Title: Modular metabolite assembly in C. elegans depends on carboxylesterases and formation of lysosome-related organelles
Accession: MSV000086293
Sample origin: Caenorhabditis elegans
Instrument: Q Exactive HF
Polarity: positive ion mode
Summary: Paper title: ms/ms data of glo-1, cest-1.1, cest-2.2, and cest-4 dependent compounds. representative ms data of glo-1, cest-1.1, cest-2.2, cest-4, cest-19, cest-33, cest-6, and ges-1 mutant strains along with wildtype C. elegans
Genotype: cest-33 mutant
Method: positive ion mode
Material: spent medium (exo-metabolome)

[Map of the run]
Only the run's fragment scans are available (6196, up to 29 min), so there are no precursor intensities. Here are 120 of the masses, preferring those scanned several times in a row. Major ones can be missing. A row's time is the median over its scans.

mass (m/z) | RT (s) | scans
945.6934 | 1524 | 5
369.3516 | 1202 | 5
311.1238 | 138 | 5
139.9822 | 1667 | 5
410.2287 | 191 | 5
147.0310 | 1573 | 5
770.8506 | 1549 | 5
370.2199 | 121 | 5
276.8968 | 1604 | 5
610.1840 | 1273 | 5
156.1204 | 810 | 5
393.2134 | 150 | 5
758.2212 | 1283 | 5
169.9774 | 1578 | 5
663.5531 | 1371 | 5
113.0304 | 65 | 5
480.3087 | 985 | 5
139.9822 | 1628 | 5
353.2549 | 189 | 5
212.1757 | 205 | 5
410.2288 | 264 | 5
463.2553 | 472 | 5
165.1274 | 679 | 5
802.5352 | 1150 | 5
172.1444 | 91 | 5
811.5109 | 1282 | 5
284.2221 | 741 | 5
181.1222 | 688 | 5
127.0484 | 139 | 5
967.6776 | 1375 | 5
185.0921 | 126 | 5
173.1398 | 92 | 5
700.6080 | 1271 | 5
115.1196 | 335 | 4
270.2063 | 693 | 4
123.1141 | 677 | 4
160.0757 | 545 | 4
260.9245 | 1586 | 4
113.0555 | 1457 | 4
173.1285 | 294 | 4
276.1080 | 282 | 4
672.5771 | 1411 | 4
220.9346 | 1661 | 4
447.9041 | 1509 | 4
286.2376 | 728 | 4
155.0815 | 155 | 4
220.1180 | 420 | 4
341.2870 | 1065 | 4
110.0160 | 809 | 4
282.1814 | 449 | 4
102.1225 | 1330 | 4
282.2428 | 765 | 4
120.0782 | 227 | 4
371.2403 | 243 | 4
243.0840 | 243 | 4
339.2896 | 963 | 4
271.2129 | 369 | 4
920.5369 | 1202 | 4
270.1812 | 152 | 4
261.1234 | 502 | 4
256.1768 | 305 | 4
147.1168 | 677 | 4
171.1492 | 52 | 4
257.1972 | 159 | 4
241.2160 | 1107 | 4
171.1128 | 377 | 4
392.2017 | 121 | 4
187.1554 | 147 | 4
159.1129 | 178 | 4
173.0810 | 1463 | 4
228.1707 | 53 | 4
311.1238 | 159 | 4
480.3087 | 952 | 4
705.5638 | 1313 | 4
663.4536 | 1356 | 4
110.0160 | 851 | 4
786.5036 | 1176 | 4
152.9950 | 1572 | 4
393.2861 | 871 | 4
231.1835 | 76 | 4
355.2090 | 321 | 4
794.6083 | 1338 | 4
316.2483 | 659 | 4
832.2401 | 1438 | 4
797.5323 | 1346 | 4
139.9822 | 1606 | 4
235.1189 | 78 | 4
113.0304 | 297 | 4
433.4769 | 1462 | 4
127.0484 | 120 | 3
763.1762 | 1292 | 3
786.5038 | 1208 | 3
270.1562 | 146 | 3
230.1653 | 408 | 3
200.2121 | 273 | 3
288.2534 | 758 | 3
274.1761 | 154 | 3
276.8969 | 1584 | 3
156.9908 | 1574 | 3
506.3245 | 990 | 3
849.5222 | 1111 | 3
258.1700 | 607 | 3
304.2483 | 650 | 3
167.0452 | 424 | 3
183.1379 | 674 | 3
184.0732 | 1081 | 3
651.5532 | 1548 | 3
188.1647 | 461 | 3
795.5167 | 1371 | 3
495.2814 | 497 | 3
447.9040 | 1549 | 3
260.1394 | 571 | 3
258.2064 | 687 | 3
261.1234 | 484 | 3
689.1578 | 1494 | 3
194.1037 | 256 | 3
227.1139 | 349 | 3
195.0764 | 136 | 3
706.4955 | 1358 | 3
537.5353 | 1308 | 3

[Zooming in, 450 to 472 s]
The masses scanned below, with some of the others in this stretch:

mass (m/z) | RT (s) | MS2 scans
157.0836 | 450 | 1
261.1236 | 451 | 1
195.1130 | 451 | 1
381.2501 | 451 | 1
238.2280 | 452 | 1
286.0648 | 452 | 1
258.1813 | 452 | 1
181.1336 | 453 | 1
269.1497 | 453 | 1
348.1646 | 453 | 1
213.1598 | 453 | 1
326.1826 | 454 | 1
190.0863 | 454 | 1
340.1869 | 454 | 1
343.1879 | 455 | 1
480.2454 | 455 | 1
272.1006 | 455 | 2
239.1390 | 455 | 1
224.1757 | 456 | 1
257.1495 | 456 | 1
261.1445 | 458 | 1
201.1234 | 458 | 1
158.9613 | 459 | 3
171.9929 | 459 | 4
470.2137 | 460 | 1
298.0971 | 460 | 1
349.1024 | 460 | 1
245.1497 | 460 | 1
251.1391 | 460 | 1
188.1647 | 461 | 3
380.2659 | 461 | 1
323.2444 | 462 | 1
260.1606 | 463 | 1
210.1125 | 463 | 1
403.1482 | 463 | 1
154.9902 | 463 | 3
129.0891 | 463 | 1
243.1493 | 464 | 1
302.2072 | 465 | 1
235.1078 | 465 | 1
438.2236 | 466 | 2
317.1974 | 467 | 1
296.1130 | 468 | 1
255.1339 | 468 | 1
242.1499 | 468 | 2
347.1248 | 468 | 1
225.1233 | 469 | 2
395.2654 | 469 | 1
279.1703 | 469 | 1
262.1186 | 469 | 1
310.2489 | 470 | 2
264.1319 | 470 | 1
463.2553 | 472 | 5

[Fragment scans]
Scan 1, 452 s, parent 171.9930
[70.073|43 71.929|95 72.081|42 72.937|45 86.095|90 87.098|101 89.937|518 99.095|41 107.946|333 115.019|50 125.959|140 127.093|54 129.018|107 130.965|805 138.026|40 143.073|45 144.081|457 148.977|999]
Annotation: Reads as inorganic or metal-containing ion. Confidence 0.80.

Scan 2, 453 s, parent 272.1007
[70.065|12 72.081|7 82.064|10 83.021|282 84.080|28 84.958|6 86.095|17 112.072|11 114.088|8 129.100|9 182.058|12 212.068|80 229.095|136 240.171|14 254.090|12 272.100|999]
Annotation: Likely formula C12H15N3O3 ([M+Na]+, ion C12H15N3NaO3+). Confidence 0.84.
Fragment ions:
70.065 C4H8N+
84.080 C5H10N+
86.095 C5H12N+
182.058 C10H9NNaO+ (C2H6N2O2 lost)
212.068 C11H11NNaO2+ (CH4N2O lost)
229.095 C11H14N2NaO2+ (HNCO lost)
254.090 C12H13N3NaO2+ (H2O lost)
272.100 precursor

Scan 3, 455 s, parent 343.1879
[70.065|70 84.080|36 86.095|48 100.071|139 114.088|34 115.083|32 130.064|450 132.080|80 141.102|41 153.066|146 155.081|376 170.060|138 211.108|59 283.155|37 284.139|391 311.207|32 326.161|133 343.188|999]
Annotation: Tentatively NC(N)=NCCCC1NC(=O)C(Cc2c[nH]c3ccccc23)NC1=O or a related isomer (C17H22N6O2, [M+H]+). Confidence 0.59.
Fragment ions:
70.065 C4H8N+
84.080 C5H10N+
130.064 C9H8N+
132.080 C9H10N+
141.102 C7H13N2O+
153.066 C7H9N2O2+
155.081 C7H11N2O2+
170.060 C11H8NO+
283.155 C16H19N4O+ (CH4N2O lost)
284.139 C16H18N3O2+ (CH5N3 lost)
326.161 C17H20N5O2+ (NH3 lost)
343.188 precursor

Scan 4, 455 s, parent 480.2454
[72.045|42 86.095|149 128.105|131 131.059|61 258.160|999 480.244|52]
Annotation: Fragments with one fitting formula: 131.059 C8H7N2+. Tentative formulas, best first: C22H34N5O7+ 0.08. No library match.

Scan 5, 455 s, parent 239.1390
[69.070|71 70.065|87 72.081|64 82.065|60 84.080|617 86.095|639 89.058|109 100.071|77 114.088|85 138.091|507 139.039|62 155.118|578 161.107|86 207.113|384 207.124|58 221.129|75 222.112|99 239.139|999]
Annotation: Likely formula C12H18N2O3 ([M+H]+, ion C12H19N2O3+). Confidence 0.73.
Fragment ions:
69.070 C5H9+
70.065 C4H8N+
72.081 C4H10N+
82.065 C5H8N+
84.080 C5H10N+
86.095 C5H12N+
138.091 C8H12NO+
139.039 C7H7O3+
155.118 C8H15N2O+ (C4H4O2 lost)
161.107 C10H13N2+ (C2H6O3 lost)
207.113 C11H15N2O2+ (CH4O lost)
221.129 C12H17N2O2+ (H2O lost)
222.112 C12H16NO3+ (NH3 lost)
239.139 precursor

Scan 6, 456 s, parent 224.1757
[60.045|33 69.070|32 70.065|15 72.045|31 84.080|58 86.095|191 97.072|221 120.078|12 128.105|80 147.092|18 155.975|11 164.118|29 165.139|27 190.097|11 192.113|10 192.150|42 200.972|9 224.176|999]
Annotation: Best ion formula, uncertain: C12H22N3O+. This ion alone may not settle the call. Confidence 0.85.
Fragment ions:
60.045 C2H6NO+
69.070 C5H9+
70.065 C4H8N+
72.045 C3H6NO+
84.080 C5H10N+
86.095 C5H12N+
147.092 C9H11N2+
164.118 C9H14N3+ (C3H8O lost)
165.139 C10H17N2+ (C2H5NO lost)
192.150 C11H18N3+ (CH4O lost)
224.176 precursor

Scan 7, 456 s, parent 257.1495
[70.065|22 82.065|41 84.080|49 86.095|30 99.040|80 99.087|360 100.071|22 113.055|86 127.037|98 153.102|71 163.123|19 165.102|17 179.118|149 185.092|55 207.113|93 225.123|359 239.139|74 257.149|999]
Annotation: Ion formula C12H21N2O4+; adduct and structure open. Confidence 0.99.
Fragment ions:
70.065 C4H8N+
82.065 C5H8N+
84.080 C5H10N+
86.095 C5H12N+
153.102 C8H13N2O+
163.123 C10H15N2+ (C2H6O4 lost)
165.102 C9H13N2O+ (C3H8O3 lost)
179.118 C10H15N2O+ (C2H6O3 lost)
185.092 C8H13N2O3+ (C4H8O lost)
207.113 C11H15N2O2+
225.123 C11H17N2O3+ (CH4O lost)
239.139 C12H19N2O3+ (H2O lost)
257.149 precursor

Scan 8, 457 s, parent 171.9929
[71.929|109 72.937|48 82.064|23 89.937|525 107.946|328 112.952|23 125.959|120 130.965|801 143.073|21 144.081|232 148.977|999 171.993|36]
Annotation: Reads as inorganic or metal-containing ion. Confidence 0.80.

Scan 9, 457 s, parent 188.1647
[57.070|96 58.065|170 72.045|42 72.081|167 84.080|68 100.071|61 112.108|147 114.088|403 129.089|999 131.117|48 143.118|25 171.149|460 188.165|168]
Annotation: Likely formula C10H22NO2 ([M]+, ion C10H22NO2+). Some main peaks are unassigned, so the spectrum may be mixed.

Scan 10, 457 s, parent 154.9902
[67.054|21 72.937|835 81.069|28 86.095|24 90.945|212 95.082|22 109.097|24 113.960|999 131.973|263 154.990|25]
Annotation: Reads as inorganic or metal-containing ion. Confidence 0.80.

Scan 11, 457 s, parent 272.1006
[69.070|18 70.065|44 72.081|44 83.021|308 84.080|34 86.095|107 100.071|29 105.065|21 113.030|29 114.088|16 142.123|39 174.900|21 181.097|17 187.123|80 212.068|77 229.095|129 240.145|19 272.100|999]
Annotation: Likely formula C12H15N3O3 ([M+Na]+, ion C12H15N3NaO3+). Confidence 0.77.
Fragment ions:
69.070 C5H9+
70.065 C4H8N+
72.081 C4H10N+
84.080 C5H10N+
86.095 C5H12N+
105.065 C3H9N2O2+
181.097 C9H13N2O2+ (C3H2NNaO lost)
212.068 C11H11NNaO2+ (CH4N2O lost)
229.095 C11H14N2NaO2+ (HNCO lost)
272.100 precursor

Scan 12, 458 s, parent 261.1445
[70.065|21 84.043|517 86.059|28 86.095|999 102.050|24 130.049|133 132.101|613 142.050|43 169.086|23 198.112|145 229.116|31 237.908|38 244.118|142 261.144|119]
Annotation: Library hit: gamma-Glutamylleucine; C11H20N2O5; [M+H]+; CC(C)CC(NC(=O)CCC(N)C(=O)O)C(=O)O. Stereochemistry is not determined.
Fragment ions:
84.043 C4H6NO+
86.059 C4H8NO+
86.095 C5H12N+
130.049 C5H8NO3+
132.101 C6H14NO2+
142.050 C6H8NO3+
169.086 C9H13O3+ (C2H8N2O2 lost)
198.112 C10H16NO3+ (CH5NO2 lost)
244.118 C11H18NO5+ (NH3 lost)
261.144 precursor

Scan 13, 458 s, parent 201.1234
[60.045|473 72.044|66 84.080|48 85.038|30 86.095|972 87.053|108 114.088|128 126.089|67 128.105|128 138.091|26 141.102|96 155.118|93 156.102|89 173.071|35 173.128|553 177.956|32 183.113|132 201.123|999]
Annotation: Likely formula C9H16N2O3 ([M+H]+, ion C9H17N2O3+). Confidence 0.90. Class: Carboxylic acids and derivatives.
Fragment ions:
60.045 C2H6NO+
72.044 C3H6NO+
84.080 C5H10N+
86.095 C5H12N+
141.102 C7H13N2O+ (C2H4O2 lost)
155.118 C8H15N2O+ (CH2O2 lost)
156.102 C8H14NO2+ (CH3NO lost)
173.128 C8H17N2O2+ (CO lost)
183.113 C9H15N2O2+ (H2O lost)
201.123 precursor

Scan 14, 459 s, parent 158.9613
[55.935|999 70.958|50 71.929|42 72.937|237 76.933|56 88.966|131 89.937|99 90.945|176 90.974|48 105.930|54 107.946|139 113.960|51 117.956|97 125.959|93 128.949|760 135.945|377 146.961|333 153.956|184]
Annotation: Reads as salt cluster ion. Confidence 0.80.

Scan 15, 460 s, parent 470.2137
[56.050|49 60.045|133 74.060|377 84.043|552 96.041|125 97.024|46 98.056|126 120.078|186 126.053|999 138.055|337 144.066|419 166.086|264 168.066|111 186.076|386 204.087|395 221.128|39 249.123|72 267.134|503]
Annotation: Likely formula C21H31N3O9 ([M+H]+, ion C21H32N3O9+). Confidence 0.98.
Fragment ions:
56.050 C3H6N+
60.045 C2H6NO+
74.060 C3H8NO+
84.043 C4H6NO+
138.055 C7H8NO2+
144.066 C6H10NO3+
166.086 C9H12NO2+
168.066 C8H10NO3+
186.076 C8H12NO4+
204.087 C8H14NO5+
249.123 C13H17N2O3+
267.134 C13H19N2O4+
Ranked candidates for C21H31N3O9 [M+H]+:
CC(=O)NC1C(OC(C)C(N)C(=O)NC(Cc2ccccc2)C(=O)O)OC(CO)C(O)C1O (in silico) 0.22
none of these 0.78

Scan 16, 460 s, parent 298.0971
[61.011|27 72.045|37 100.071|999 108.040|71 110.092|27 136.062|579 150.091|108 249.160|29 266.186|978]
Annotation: Ion formula C11H16N5O3S+; adduct and structure open. A better scan would help confirm this. Some main peaks are unassigned, so the spectrum may be mixed.

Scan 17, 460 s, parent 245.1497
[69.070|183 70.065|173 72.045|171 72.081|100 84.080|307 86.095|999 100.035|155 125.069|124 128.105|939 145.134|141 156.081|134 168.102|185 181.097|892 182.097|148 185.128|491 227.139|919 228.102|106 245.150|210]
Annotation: Likely formula C11H20N2O4 ([M+H]+, ion C11H21N2O4+). Confidence 0.94.
Fragment ions:
69.070 C5H9+
70.065 C4H8N+
72.045 C3H6NO+
72.081 C4H10N+
84.080 C5H10N+
86.095 C5H12N+
145.134 C7H17N2O+
156.081 C11H10N+
168.102 C9H14NO2+ (C2H7NO2 lost)
181.097 C9H13N2O2+
185.128 C9H17N2O2+ (C2H4O2 lost)
227.139 C11H19N2O3+ (H2O lost)
245.150 precursor
Ranked candidates for C11H20N2O4 [M+H]+:
CC(=O)NCCCCCNC(=O)CCC(=O)O (in silico) 0.22
none of these 0.78

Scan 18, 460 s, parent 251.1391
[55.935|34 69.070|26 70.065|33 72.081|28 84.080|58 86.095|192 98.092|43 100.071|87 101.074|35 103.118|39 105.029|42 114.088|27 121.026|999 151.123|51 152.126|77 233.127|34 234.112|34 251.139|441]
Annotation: Ion formula C13H19N2O3+; adduct and structure open. This ion alone may not settle the call. Some main peaks are unassigned, so the spectrum may be mixed.

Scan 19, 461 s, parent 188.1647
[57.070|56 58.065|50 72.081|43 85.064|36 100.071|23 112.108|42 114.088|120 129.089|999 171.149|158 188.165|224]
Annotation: Likely formula C10H22NO2 ([M]+, ion C10H22NO2+). Some main peaks are unassigned, so the spectrum may be mixed.

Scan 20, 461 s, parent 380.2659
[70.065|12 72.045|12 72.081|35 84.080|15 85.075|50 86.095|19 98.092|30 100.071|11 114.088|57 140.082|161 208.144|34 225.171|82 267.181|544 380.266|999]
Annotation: Fragments with one fitting formula: 72.081 C4H10N+. No formula scored well. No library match.

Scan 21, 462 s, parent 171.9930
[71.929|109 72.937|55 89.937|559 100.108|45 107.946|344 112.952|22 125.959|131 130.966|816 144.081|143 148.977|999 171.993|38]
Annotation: Reads as inorganic or metal-containing ion. Confidence 0.80.

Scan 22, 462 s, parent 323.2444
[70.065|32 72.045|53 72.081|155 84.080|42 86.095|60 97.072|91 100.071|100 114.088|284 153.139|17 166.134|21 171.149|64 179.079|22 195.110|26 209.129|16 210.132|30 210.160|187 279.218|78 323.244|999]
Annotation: Fragments with one fitting formula: 72.081 C4H10N+, 72.045 C3H6NO+, 70.065 C4H8N+. No formula scored well. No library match.

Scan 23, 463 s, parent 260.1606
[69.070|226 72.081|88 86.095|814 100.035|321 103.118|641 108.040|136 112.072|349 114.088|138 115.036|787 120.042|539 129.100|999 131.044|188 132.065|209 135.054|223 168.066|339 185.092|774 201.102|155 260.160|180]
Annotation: Best ion formula, uncertain: C11H22N3O4+. This ion alone may not settle the call. Confidence 0.87.
Fragment ions:
69.070 C5H9+
72.081 C4H10N+
86.095 C5H12N+
131.044 C4H7N2O3+
132.065 C5H10NO3+
135.054 C7H7N2O+
168.066 C8H10NO3+
185.092 C8H13N2O3+ (C3H9NO lost)
260.160 precursor

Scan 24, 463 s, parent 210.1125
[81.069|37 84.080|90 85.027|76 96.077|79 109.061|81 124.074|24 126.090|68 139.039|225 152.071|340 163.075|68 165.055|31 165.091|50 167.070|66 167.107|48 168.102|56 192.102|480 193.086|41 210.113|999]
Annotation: Likely formula C11H15NO3 ([M+H]+, ion C11H16NO3+). Confidence 0.93. Class: Pyrans.
Fragment ions:
81.069 C6H9+
84.080 C5H10N+
85.027 C4H5O2+
139.039 C7H7O3+ (C4H9N lost)
152.071 C8H10NO2+ (C3H6O lost)
163.075 C10H11O2+ (CH5NO lost)
165.055 C9H9O3+ (C2H7N lost)
165.091 C10H13O2+ (CH3NO lost)
167.070 C9H11O3+ (C2H5N lost)
167.107 C10H15O2+ (HNCO lost)
168.102 C9H14NO2+ (C2H2O lost)
192.102 C11H14NO2+ (H2O lost)
193.086 C11H13O3+ (NH3 lost)
210.113 precursor

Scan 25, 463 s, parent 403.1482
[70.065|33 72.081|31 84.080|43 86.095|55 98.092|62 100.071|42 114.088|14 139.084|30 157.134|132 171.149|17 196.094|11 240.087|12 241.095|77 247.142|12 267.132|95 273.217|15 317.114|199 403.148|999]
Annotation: Mass differences fit C6H10O5 to 241.095. Fragments with one fitting formula: 72.081 C4H10N+, 70.065 C4H8N+. Commonly read as 70.065 (proline immonium), though other structures fit. No formula scored well. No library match.

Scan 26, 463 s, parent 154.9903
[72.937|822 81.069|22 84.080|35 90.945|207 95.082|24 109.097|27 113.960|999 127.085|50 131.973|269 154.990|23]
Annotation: Reads as inorganic or metal-containing ion. Confidence 0.80.

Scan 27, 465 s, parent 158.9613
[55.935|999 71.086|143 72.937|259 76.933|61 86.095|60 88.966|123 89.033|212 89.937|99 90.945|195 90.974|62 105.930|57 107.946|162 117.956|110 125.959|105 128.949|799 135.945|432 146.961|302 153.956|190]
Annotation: Reads as salt cluster ion. Confidence 0.80.

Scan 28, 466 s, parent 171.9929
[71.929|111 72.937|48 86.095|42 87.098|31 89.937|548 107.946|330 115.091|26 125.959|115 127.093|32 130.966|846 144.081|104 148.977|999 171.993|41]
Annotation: Reads as inorganic or metal-containing ion. Confidence 0.80.

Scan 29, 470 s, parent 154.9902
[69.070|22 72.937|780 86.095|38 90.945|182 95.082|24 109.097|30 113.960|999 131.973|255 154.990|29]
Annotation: Reads as inorganic or metal-containing ion. Confidence 0.80.

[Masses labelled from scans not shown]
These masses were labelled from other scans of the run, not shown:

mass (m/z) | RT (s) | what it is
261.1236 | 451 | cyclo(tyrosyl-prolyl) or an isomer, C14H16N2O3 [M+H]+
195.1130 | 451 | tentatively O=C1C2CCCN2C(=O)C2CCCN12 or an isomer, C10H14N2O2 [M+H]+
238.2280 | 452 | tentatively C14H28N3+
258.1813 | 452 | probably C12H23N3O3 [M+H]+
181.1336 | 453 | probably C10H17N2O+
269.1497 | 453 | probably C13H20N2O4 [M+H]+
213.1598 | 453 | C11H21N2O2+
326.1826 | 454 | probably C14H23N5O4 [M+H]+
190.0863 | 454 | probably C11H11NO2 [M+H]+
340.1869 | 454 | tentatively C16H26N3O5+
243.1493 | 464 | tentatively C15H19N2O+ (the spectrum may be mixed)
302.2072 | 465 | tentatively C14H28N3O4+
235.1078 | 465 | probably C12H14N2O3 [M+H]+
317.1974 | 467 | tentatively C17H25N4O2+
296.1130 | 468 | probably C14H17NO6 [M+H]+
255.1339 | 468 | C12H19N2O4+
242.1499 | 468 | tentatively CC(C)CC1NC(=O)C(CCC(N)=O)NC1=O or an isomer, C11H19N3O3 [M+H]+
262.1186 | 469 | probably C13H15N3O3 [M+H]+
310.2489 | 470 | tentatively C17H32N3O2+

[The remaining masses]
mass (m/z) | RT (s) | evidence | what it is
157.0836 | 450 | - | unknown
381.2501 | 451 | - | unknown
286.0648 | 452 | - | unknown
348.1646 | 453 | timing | probably [M+Na]+ of the molecule that gives 326.1826 (C14H23N5O4)
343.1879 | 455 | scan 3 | tentatively NC(N)=NCCCC1NC(=O)C(Cc2c[nH]c3ccccc23)NC1=O or an isomer, C17H22N6O2 [M+H]+
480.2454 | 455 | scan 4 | unknown
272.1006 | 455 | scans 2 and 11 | probably C12H15N3O3 [M+Na]+
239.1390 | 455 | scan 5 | probably C12H18N2O3 [M+H]+
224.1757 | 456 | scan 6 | tentatively C12H22N3O+
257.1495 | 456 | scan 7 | C12H21N2O4+
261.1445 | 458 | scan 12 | putatively gamma-Glutamylleucine or an isomer, C11H20N2O5 [M+H]+
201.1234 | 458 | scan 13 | probably C9H16N2O3 [M+H]+
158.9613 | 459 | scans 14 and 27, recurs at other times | probably a salt cluster ion (perhaps background, or a peak's tail)
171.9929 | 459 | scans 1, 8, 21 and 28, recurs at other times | probably an inorganic or metal-containing ion (perhaps background, or a peak's tail)
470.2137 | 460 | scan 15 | probably C21H31N3O9 [M+H]+
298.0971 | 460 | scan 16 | probably C11H16N5O3S+ (the spectrum may be mixed)
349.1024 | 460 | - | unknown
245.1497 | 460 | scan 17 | probably C11H20N2O4 [M+H]+
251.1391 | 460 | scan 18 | probably C13H19N2O3+ (the spectrum may be mixed)
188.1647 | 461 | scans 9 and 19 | probably C10H22NO2 [M]+ (the spectrum may be mixed)
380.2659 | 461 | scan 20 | unknown
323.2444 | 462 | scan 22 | unknown
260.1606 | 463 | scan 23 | tentatively C11H22N3O4+
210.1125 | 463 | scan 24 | probably C11H15NO3 [M+H]+
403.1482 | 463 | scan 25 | unknown
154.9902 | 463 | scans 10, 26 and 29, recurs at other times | probably an inorganic or metal-containing ion (perhaps background, or a peak's tail)
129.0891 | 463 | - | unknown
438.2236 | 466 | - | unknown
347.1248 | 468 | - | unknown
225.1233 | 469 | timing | probably [M+H-NH3]+ of the molecule that gives 242.1499 (tentatively CC(C)CC1NC(=O)C(CCC(N)=O)NC1=O or an isomer)
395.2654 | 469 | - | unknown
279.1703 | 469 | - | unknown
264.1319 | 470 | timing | probably [M+Na]+ of the molecule that gives 242.1499 (tentatively CC(C)CC1NC(=O)C(CCC(N)=O)NC1=O or an isomer)
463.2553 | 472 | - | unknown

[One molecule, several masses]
- At 454 s, 2 masses probably come from one molecule, C14H23N5O4: 326.1826 [M+H]+ and 348.1646 [M+Na]+.
- At 468 s, 3 masses probably come from one molecule, tentatively CC(C)CC1NC(=O)C(CCC(N)=O)NC1=O or an isomer (C11H19N3O3): 242.1499 [M+H]+, 264.1319 [M+Na]+ and 225.1233 [M+H-NH3]+.